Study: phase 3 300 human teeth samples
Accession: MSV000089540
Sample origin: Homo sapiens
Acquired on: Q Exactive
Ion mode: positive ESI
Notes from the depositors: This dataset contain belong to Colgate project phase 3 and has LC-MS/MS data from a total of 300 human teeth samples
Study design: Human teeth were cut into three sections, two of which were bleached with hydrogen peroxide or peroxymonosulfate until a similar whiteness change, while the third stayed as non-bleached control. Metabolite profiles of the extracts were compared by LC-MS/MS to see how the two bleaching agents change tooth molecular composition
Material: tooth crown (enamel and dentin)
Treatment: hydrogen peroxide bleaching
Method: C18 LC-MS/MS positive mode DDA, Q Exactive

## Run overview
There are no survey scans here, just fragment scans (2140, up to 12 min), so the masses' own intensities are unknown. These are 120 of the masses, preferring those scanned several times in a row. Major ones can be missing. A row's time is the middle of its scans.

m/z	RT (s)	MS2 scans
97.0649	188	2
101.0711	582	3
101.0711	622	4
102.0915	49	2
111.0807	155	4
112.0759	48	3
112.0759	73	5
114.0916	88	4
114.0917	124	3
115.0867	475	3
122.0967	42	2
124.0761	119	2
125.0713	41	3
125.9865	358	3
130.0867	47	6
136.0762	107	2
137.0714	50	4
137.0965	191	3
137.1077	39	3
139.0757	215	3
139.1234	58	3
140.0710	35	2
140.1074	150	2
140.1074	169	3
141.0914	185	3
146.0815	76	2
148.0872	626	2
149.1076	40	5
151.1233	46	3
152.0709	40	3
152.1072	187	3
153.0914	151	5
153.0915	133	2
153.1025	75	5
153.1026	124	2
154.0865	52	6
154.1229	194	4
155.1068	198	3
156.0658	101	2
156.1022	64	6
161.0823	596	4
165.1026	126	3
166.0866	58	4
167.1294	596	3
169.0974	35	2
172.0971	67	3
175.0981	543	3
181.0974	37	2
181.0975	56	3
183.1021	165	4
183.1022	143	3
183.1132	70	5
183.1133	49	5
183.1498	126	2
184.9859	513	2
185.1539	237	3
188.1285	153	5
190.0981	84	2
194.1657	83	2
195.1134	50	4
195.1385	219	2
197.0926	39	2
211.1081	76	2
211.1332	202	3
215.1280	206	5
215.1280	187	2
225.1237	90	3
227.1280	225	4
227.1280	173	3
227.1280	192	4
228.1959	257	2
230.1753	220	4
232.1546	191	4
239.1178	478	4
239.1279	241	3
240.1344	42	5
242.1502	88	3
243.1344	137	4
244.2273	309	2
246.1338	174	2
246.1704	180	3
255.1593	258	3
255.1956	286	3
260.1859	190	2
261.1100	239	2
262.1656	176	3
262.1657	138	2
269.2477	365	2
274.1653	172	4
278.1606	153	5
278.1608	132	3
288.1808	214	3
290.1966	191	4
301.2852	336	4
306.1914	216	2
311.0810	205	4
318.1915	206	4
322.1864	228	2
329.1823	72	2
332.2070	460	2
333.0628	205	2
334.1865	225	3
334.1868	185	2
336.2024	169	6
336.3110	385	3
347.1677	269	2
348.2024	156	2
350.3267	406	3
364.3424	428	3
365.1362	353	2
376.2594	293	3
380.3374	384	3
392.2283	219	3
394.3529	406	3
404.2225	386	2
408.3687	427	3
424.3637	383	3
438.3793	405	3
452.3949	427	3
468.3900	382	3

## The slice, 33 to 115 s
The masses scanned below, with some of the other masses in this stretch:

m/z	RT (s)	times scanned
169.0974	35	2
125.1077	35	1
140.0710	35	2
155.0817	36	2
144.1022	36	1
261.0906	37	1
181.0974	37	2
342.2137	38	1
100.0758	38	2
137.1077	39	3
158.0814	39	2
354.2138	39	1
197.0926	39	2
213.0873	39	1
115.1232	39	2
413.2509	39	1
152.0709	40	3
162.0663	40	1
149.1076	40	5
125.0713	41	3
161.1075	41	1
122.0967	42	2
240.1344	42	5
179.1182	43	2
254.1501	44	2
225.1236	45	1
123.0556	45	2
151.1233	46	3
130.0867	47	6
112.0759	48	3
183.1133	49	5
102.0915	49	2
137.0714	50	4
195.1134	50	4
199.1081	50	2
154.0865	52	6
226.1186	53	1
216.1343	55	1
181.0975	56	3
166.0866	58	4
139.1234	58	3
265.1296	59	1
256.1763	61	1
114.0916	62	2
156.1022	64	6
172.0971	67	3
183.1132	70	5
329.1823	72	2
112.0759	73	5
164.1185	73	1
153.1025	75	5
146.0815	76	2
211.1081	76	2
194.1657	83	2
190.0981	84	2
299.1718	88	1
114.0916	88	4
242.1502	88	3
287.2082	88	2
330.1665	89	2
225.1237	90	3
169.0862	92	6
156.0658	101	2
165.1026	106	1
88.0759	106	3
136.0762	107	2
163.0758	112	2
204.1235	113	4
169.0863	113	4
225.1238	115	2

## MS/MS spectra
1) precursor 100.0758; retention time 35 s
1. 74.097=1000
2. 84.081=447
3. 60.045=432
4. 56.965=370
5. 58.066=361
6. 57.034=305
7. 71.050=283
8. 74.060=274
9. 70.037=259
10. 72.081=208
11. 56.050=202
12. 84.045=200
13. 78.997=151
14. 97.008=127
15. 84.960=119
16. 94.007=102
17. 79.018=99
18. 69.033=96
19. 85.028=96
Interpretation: Composition C5H10NO+; not identified further.

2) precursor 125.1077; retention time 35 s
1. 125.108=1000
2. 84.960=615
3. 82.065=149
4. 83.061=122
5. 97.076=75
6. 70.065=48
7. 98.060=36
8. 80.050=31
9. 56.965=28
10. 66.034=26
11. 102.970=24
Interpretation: Ion formula probably C7H13N2+.

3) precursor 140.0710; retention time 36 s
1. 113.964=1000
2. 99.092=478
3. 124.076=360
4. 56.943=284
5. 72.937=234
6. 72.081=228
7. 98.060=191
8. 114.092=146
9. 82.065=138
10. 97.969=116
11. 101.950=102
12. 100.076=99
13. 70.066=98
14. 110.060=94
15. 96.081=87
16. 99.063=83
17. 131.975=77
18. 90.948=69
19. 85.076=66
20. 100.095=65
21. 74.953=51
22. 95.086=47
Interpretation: Composition C7H10NO2+; not identified further. Another ion of the same compound would help confirm this. Much of the strong signal is not assigned to this ion.

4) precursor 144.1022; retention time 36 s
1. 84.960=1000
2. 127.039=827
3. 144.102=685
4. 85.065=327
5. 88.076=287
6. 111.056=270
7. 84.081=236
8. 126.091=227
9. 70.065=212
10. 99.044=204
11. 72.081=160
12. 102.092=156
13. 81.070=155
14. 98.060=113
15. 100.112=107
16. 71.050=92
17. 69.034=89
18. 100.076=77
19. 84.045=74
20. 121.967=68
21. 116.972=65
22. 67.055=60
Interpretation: Composition C7H14NO2+; not identified further.
Peaks: 67.055 C5H7+; 69.034 C4H5O+; 70.065 C4H8N+; 71.050 C4H7O+; 72.081 C4H10N+; 81.070 C6H9+; 84.045 C4H6NO+; 84.081 C5H10N+; 85.065 C5H9O+; 88.076 C4H10NO+; 98.060 C5H8NO+; 99.044 C5H7O2+; 100.076 C5H10NO+; 100.112 C6H14N+; 102.092 C5H12NO+; 126.091 C7H12NO+; 144.102 C7H14NO2+ precursor

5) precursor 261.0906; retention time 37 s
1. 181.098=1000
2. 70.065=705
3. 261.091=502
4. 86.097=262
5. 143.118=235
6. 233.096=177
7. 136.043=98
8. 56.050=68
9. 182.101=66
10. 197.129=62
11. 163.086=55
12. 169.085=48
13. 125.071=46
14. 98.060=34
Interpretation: Likely formula C10H16N2O4S ([M+H]+, ion C10H17N2O4S+).
Peaks: 56.050 C3H6N+; 70.065 C4H8N+; 86.097 C5H12N+; 125.071 C6H9N2O+; 136.043 C4H10NO2S+; 143.118 C7H15N2O+; 163.086 C9H11N2O+; 169.085 C9H13O3+; 181.098 C9H13N2O2+; 197.129 C10H17N2O2+; 233.096 C9H17N2O3S+; 261.091 C10H17N2O4S+ precursor
Possible structures for C10H16N2O4S [M+H]+ (probability): 0.20 CS(=O)(=O)CCC1NC(=O)C2CCCN2C1=O (in silico); 0.80 none of these

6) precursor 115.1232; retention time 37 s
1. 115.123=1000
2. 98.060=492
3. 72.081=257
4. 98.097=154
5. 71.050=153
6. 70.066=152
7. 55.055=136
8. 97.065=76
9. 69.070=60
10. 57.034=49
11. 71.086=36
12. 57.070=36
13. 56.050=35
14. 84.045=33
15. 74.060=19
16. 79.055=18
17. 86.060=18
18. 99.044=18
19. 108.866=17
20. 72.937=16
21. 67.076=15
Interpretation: Composition C6H15N2+; not identified further.

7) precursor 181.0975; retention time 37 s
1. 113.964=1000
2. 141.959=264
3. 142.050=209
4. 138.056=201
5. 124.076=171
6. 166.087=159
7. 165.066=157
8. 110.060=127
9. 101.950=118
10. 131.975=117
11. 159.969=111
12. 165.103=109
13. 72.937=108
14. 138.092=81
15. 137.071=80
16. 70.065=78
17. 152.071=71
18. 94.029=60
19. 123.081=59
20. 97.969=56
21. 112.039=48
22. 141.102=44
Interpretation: Composition C9H13N2O2+; not identified further. This scan alone may not settle the call. Much of the strong signal is not assigned to this ion.

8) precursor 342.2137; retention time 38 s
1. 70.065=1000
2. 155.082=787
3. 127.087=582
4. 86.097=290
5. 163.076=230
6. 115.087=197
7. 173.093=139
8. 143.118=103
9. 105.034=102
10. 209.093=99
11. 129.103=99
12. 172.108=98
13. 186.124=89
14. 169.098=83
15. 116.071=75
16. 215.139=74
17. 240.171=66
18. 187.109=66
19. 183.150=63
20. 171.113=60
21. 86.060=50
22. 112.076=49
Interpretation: Likely formula C15H27N5O4 ([M+H]+, ion C15H28N5O4+).
Peaks: 70.065 C4H8N+; 86.060 C4H8NO+; 86.097 C5H12N+; 105.034 C7H5O+; 112.076 C6H10NO+; 115.087 C5H11N2O+; 116.071 C5H10NO2+; 127.087 C6H11N2O+; 129.103 C6H13N2O+; 143.118 C7H15N2O+; 155.082 C7H11N2O2+; 163.076 C10H11O2+; 169.098 C8H13N2O2+; 171.113 C8H15N2O2+; 172.108 C7H14N3O2+; 173.093 C7H13N2O3+; 183.150 C10H19N2O+; 186.124 C8H16N3O2+; 187.109 C8H15N2O3+; 209.093 C10H13N2O3+; 215.139 C10H19N2O3+; 240.171 C12H22N3O2+

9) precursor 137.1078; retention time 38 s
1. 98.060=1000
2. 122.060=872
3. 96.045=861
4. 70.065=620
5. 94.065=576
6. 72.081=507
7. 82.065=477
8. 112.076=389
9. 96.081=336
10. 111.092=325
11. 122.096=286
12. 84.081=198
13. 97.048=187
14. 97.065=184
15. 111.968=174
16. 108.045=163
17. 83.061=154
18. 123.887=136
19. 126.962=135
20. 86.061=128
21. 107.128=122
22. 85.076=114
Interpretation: Ion formula probably C8H13N2+. Much of the strong signal is not assigned to this ion.

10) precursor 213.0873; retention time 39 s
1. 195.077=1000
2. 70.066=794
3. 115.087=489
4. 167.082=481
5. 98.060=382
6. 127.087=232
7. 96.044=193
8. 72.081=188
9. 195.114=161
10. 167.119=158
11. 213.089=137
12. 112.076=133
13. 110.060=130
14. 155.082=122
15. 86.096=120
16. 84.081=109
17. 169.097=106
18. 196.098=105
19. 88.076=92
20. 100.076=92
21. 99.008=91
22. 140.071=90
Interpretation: [M+H]+ of C9H12N2O4; a weak lead is 4-oxo-4-[(2-oxopiperidin-3-yl)amino]but-2-enoic acid, O=C(O)C=CC(=O)NC1CCCNC1=O or something close to it.
Peaks: 70.066 C4H8N+; 72.081 C4H10N+; 84.081 C5H10N+; 88.076 C4H10NO+; 96.044 C5H6NO+; 98.060 C5H8NO+; 99.008 C4H3O3+; 100.076 C5H10NO+; 110.060 C6H8NO+; 112.076 C6H10NO+; 115.087 C5H11N2O+; 127.087 C6H11N2O+; 140.071 C7H10NO2+; 155.082 C7H11N2O2+; 167.082 C8H11N2O2+; 169.097 C8H13N2O2+; 195.077 C9H11N2O3+; 213.089 C9H13N2O4+ precursor
Possible structures for C9H12N2O4 [M+H]+ (probability): 0.20 4-oxo-4-[(2-oxopiperidin-3-yl)amino]but-2-enoic acid, O=C(O)C=CC(=O)NC1CCCNC1=O; 0.80 none of these

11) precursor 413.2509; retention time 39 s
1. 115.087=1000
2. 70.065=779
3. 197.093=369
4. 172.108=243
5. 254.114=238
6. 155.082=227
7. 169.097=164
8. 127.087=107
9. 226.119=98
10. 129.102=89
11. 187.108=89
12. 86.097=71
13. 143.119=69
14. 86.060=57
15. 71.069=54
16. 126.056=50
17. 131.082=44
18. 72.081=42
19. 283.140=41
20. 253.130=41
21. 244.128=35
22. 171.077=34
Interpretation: Ion formula probably C18H33N6O5+. Another ion of the same compound would help confirm this.
Peaks: 70.065 C4H8N+; 72.081 C4H10N+; 86.060 C4H8NO+; 86.097 C5H12N+; 115.087 C5H11N2O+; 126.056 C6H8NO2+; 127.087 C6H11N2O+; 129.102 C6H13N2O+; 131.082 C5H11N2O2+; 143.119 C7H15N2O+; 155.082 C7H11N2O2+; 169.097 C8H13N2O2+; 172.108 C7H14N3O2+; 187.108 C8H15N2O3+; 197.093 C9H13N2O3+; 226.119 C10H16N3O3+; 253.130 C11H17N4O3+; 254.114 C11H16N3O4+; 283.140 C12H19N4O4+

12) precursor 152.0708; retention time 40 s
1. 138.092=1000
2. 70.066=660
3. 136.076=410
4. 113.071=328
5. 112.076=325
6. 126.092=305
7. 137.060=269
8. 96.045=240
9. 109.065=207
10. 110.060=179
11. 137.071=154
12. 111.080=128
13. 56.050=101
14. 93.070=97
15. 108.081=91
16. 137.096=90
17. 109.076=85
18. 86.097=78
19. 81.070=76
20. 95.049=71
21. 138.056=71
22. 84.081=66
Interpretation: Ion formula probably C8H10NO2+.

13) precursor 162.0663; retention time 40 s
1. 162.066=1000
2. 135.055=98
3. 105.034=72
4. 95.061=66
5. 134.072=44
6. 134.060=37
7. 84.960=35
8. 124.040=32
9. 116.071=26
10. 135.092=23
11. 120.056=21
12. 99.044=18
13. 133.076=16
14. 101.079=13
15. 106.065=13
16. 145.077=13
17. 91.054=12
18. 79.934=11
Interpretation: Composition C8H8N3O+; not identified further.
Peaks: 91.054 C7H7+; 95.061 C5H7N2+; 105.034 C7H5O+; 106.065 C7H8N+; 120.056 C6H6N3+; 134.072 C7H8N3+; 135.055 C7H7N2O+; 162.066 C8H8N3O+ precursor

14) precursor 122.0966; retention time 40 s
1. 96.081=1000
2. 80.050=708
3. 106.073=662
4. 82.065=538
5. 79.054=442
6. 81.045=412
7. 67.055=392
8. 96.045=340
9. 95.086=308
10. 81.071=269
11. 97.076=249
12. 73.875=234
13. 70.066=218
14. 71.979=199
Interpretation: Likely formula C8H11N ([M+H]+, ion C8H12N+).
Peaks: 67.055 C5H7+; 70.066 C4H8N+; 79.054 C6H7+; 80.050 C5H6N+; 81.071 C6H9+; 82.065 C5H8N+; 95.086 C7H11+; 96.081 C6H10N+
Possible structures for C8H11N [M+H]+ (probability): 0.10 Phenethylamine, NCCc1ccccc1; 0.90 none of these

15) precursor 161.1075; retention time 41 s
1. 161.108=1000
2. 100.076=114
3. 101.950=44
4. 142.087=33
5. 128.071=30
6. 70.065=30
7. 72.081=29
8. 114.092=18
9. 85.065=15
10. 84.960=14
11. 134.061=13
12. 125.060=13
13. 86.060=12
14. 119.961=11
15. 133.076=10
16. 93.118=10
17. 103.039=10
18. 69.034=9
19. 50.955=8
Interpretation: Composition C10H13N2+; not identified further. This scan alone may not settle the call.

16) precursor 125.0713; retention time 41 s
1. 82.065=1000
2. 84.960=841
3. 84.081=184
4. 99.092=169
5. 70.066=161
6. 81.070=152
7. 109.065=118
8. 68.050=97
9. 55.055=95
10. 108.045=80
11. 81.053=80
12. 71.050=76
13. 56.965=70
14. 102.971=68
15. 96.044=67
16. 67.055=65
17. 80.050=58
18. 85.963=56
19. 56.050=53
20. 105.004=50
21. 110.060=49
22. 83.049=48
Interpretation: Ion formula probably C6H9N2O+.

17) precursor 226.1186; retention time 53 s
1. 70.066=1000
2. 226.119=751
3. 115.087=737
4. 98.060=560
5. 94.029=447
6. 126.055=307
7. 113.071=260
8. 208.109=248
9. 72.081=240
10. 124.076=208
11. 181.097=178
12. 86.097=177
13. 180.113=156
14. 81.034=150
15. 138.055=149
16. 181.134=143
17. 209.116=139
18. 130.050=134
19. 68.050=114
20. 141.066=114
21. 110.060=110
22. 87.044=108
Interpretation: Likely formula C10H15N3O3 ([M+H]+, ion C10H16N3O3+). Likely class: Carboxylic acids and derivatives.
Peaks: 68.050 C4H6N+; 70.066 C4H8N+; 72.081 C4H10N+; 81.034 C5H5O+; 86.097 C5H12N+; 87.044 C4H7O2+; 94.029 C5H4NO+; 98.060 C5H8NO+; 110.060 C6H8NO+; 113.071 C5H9N2O+; 115.087 C5H11N2O+; 124.076 C7H10NO+; 126.055 C6H8NO2+; 130.050 C5H8NO3+; 138.055 C7H8NO2+; 141.066 C6H9N2O2+; 180.113 C9H14N3O+; 181.097 C9H13N2O2+; 208.109 C10H14N3O2+; 209.116 C10H15N3O2+•; 226.119 C10H16N3O3+ precursor

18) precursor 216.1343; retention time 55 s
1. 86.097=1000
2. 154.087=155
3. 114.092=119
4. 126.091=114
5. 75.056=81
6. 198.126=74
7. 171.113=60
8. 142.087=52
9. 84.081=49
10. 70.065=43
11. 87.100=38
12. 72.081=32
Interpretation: Likely formula C9H17N3O3 ([M+H]+, ion C9H18N3O3+). Likely class: Carboxylic acids and derivatives.
Peaks: 70.065 C4H8N+; 75.056 C2H7N2O+; 84.081 C5H10N+; 86.097 C5H12N+; 114.092 C6H12NO+; 126.091 C7H12NO+; 142.087 C7H12NO2+; 154.087 C8H12NO2+; 171.113 C8H15N2O2+
Possible structures for C9H17N3O3 [M+H]+ (probability): 0.07 N-(2-amino-2-oxoethyl)-2-formamido-4-methylpentanamide, CC(C)CC(NC=O)C(=O)NCC(N)=O; 0.06 CCC(C)C(NC=O)C(=O)NCC(N)=O (in silico); 0.87 none of these

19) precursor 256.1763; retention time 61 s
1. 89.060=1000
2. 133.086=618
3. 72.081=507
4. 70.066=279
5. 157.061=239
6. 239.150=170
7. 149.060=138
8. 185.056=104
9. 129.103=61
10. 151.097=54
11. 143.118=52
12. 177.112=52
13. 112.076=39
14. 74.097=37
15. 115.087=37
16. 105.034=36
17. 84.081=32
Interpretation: Composition C10H26NO6+; not identified further.
Peaks: 89.060 C4H9O2+; 133.086 C6H13O3+; 151.097 C6H15O4+; 177.112 C8H17O4+; 239.150 C10H23O6+

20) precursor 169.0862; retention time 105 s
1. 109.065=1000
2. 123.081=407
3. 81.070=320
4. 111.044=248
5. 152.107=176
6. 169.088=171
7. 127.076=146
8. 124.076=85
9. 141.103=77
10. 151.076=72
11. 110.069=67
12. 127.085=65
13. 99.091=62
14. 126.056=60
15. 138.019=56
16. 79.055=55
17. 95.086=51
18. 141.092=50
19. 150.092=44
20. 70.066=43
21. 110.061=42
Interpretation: Likely formula C9H12O3 ([M+H]+, ion C9H13O3+).
Peaks: 79.055 C6H7+; 81.070 C6H9+; 95.086 C7H11+; 109.065 C7H9O+; 111.044 C6H7O2+; 123.081 C8H11O+; 127.076 C7H11O2+; 141.092 C8H13O2+; 151.076 C9H11O2+; 169.088 C9H13O3+ precursor
Possible structures for C9H12O3 [M+H]+ (probability): 0.22 3-methyl-2-(3-oxobutyl)-2H-furan-5-one, CC(=O)CCC1OC(=O)C=C1C; 0.10 3,5-dimethyl-5-(2-oxopropyl)furan-2-one, CC(=O)CC1(C)C=C(C)C(=O)O1; 0.05 CC(=O)CCC1=C(C)COC1=O (in silico); 0.63 none of these

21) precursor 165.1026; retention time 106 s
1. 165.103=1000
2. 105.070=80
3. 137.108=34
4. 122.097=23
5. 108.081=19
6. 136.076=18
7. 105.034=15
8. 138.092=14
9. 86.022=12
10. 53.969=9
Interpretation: Likely formula C9H12N2O ([M+H]+, ion C9H13N2O+).
Peaks: 105.034 C7H5O+; 105.070 C8H9+; 108.081 C7H10N+; 122.097 C8H12N+; 136.076 C8H10NO+; 137.108 C8H13N2+; 138.092 C8H12NO+; 165.103 C9H13N2O+ precursor
Possible structures for C9H12N2O [M+H]+ (probability): 0.16 Phenethylurea, NC(=O)NCCc1ccccc1; 0.15 O=CNNCCc1ccccc1 (in silico); 0.69 none of these

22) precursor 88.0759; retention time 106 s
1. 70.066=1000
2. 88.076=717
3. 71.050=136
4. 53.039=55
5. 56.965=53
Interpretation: Likely formula C4H9NO ([M+H]+, ion C4H10NO+).
Peaks: 53.039 C4H5+; 70.066 C4H8N+; 71.050 C4H7O+; 88.076 C4H10NO+ precursor
Possible structures for C4H9NO [M+H]+ (probability): 0.12 3-iminobutan-2-ol, CC(=N)C(C)O; 0.08 4-iminobutan-2-ol, CC(O)CC=N; 0.05 4-iminobutan-1-ol, N=CCCCO; 0.75 none of these

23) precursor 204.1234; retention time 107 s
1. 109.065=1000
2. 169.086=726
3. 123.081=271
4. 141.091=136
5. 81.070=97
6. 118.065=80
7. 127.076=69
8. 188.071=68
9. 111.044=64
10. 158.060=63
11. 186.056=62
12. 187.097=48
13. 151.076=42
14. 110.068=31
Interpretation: Composition C9H18NO4+; not identified further. Likely class: Lactones.
Peaks: 81.070 C6H9+; 109.065 C7H9O+; 111.044 C6H7O2+; 123.081 C8H11O+; 127.076 C7H11O2+; 141.091 C8H13O2+; 151.076 C9H11O2+; 169.086 C9H13O3+; 187.097 C9H15O4+

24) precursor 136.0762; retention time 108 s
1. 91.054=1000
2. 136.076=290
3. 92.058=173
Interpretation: Composition C8H10NO+; not identified further.
Peaks: 91.054 C7H7+; 136.076 C8H10NO+ precursor

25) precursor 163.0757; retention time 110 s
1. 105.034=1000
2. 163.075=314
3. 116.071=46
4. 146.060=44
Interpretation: Composition C10H11O2+; not identified further.
Peaks: 105.034 C7H5O+; 163.075 C10H11O2+ precursor
Possible structures for C10H10O2 [M+H]+ (probability): 0.48 Benzoylacetone, CC(=O)CC(=O)c1ccccc1; 0.10 Allyl benzoate, C=CCOC(=O)c1ccccc1; 0.42 none of these

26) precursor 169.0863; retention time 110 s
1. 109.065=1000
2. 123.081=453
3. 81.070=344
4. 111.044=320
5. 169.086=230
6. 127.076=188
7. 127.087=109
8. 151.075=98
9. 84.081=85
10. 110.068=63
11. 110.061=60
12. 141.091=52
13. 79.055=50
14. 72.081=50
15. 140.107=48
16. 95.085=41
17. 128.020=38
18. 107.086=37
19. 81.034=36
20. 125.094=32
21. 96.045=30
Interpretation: Composition C9H13O3+; not identified further.
Peaks: 79.055 C6H7+; 81.070 C6H9+; 95.085 C7H11+; 109.065 C7H9O+; 111.044 C6H7O2+; 123.081 C8H11O+; 127.076 C7H11O2+; 141.091 C8H13O2+; 151.075 C9H11O2+; 169.086 C9H13O3+ precursor

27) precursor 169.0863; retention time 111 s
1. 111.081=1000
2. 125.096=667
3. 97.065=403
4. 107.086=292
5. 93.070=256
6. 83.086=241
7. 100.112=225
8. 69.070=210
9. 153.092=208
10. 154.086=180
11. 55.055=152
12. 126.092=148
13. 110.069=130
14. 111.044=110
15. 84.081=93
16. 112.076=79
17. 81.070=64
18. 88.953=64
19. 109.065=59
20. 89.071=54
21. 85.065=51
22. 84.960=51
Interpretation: Composition C9H13O3+; not identified further. May be an in-source fragment.
Peaks: 55.055 C4H7+; 69.070 C5H9+; 81.070 C6H9+; 83.086 C6H11+; 85.065 C5H9O+; 93.070 C7H9+; 97.065 C6H9O+; 107.086 C8H11+; 109.065 C7H9O+; 111.044 C6H7O2+; 111.081 C7H11O+; 125.096 C8H13O+

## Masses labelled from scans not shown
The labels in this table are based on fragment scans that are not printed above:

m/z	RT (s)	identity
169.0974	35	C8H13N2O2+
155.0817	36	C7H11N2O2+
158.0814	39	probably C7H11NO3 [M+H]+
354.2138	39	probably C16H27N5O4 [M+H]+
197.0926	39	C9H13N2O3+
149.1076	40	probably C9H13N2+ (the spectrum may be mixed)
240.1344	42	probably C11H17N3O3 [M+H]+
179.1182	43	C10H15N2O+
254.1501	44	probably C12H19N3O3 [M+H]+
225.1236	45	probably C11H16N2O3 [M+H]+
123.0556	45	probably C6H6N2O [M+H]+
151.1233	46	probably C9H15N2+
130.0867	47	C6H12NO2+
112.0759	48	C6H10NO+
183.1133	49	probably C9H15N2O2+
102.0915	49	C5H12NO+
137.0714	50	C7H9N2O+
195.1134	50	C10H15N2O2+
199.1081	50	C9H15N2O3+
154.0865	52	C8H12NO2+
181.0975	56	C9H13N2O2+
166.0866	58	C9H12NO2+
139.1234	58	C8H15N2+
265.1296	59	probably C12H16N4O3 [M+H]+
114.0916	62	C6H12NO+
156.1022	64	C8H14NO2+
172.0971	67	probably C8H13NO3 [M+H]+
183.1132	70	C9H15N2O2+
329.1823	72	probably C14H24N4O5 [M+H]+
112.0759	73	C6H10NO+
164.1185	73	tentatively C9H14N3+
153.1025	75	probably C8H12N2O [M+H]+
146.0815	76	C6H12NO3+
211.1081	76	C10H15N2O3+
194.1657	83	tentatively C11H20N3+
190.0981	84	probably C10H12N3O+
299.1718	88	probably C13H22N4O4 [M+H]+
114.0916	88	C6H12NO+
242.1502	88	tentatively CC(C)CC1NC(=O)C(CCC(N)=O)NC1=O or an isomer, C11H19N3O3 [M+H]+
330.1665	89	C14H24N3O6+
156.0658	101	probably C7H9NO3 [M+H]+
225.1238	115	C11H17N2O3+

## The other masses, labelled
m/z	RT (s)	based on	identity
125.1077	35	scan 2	tentatively C7H13N2+
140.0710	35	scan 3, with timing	probably [M+H-H2O]+ of the molecule that gives 158.0814 (C7H11NO3)
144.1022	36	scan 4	C7H14NO2+
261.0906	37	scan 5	probably C10H16N2O4S [M+H]+
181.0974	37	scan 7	probably C9H13N2O2+ (the spectrum may be mixed)
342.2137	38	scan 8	probably C15H27N5O4 [M+H]+
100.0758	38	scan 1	probably C5H10NO+
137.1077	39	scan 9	tentatively C8H13N2+ (the spectrum may be mixed)
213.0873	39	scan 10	tentatively 4-oxo-4-[(2-oxopiperidin-3-yl)amino]but-2-enoic acid or an isomer, C9H12N2O4 [M+H]+
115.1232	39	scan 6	probably C6H15N2+
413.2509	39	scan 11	tentatively C18H33N6O5+
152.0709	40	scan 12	tentatively C8H10NO2+
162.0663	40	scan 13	C8H8N3O+
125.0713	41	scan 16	tentatively C6H9N2O+
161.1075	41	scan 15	probably C10H13N2+
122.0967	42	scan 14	probably C8H11N [M+H]+
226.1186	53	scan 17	probably C10H15N3O3 [M+H]+
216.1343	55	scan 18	probably C9H17N3O3 [M+H]+
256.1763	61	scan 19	C10H26NO6+
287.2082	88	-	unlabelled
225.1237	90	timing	probably [M+H-NH3]+ of the molecule that gives 242.1502 (tentatively CC(C)CC1NC(=O)C(CCC(N)=O)NC1=O or an isomer)
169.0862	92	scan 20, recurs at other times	probably C9H12O3 [M+H]+ (perhaps background, or a peak's tail)
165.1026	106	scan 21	probably C9H12N2O [M+H]+
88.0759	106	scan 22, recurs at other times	probably C4H9NO [M+H]+ (perhaps background, or a peak's tail)
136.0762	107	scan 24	C8H10NO+
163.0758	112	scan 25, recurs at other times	C10H11O2+ (perhaps background, or a peak's tail)
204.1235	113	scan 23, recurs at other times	C9H18NO4+ (perhaps background, or a peak's tail)
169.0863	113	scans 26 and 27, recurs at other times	C9H13O3+ (perhaps background, or a peak's tail)

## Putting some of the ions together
- At 39 s, 2 masses probably come from one molecule, C7H11NO3: 158.0814 [M+H]+ and 140.0710 [M+H-H2O]+.
- At 88 s, 2 masses probably come from one molecule, tentatively CC(C)CC1NC(=O)C(CCC(N)=O)NC1=O or an isomer (C11H19N3O3): 242.1502 [M+H]+ and 225.1237 [M+H-NH3]+.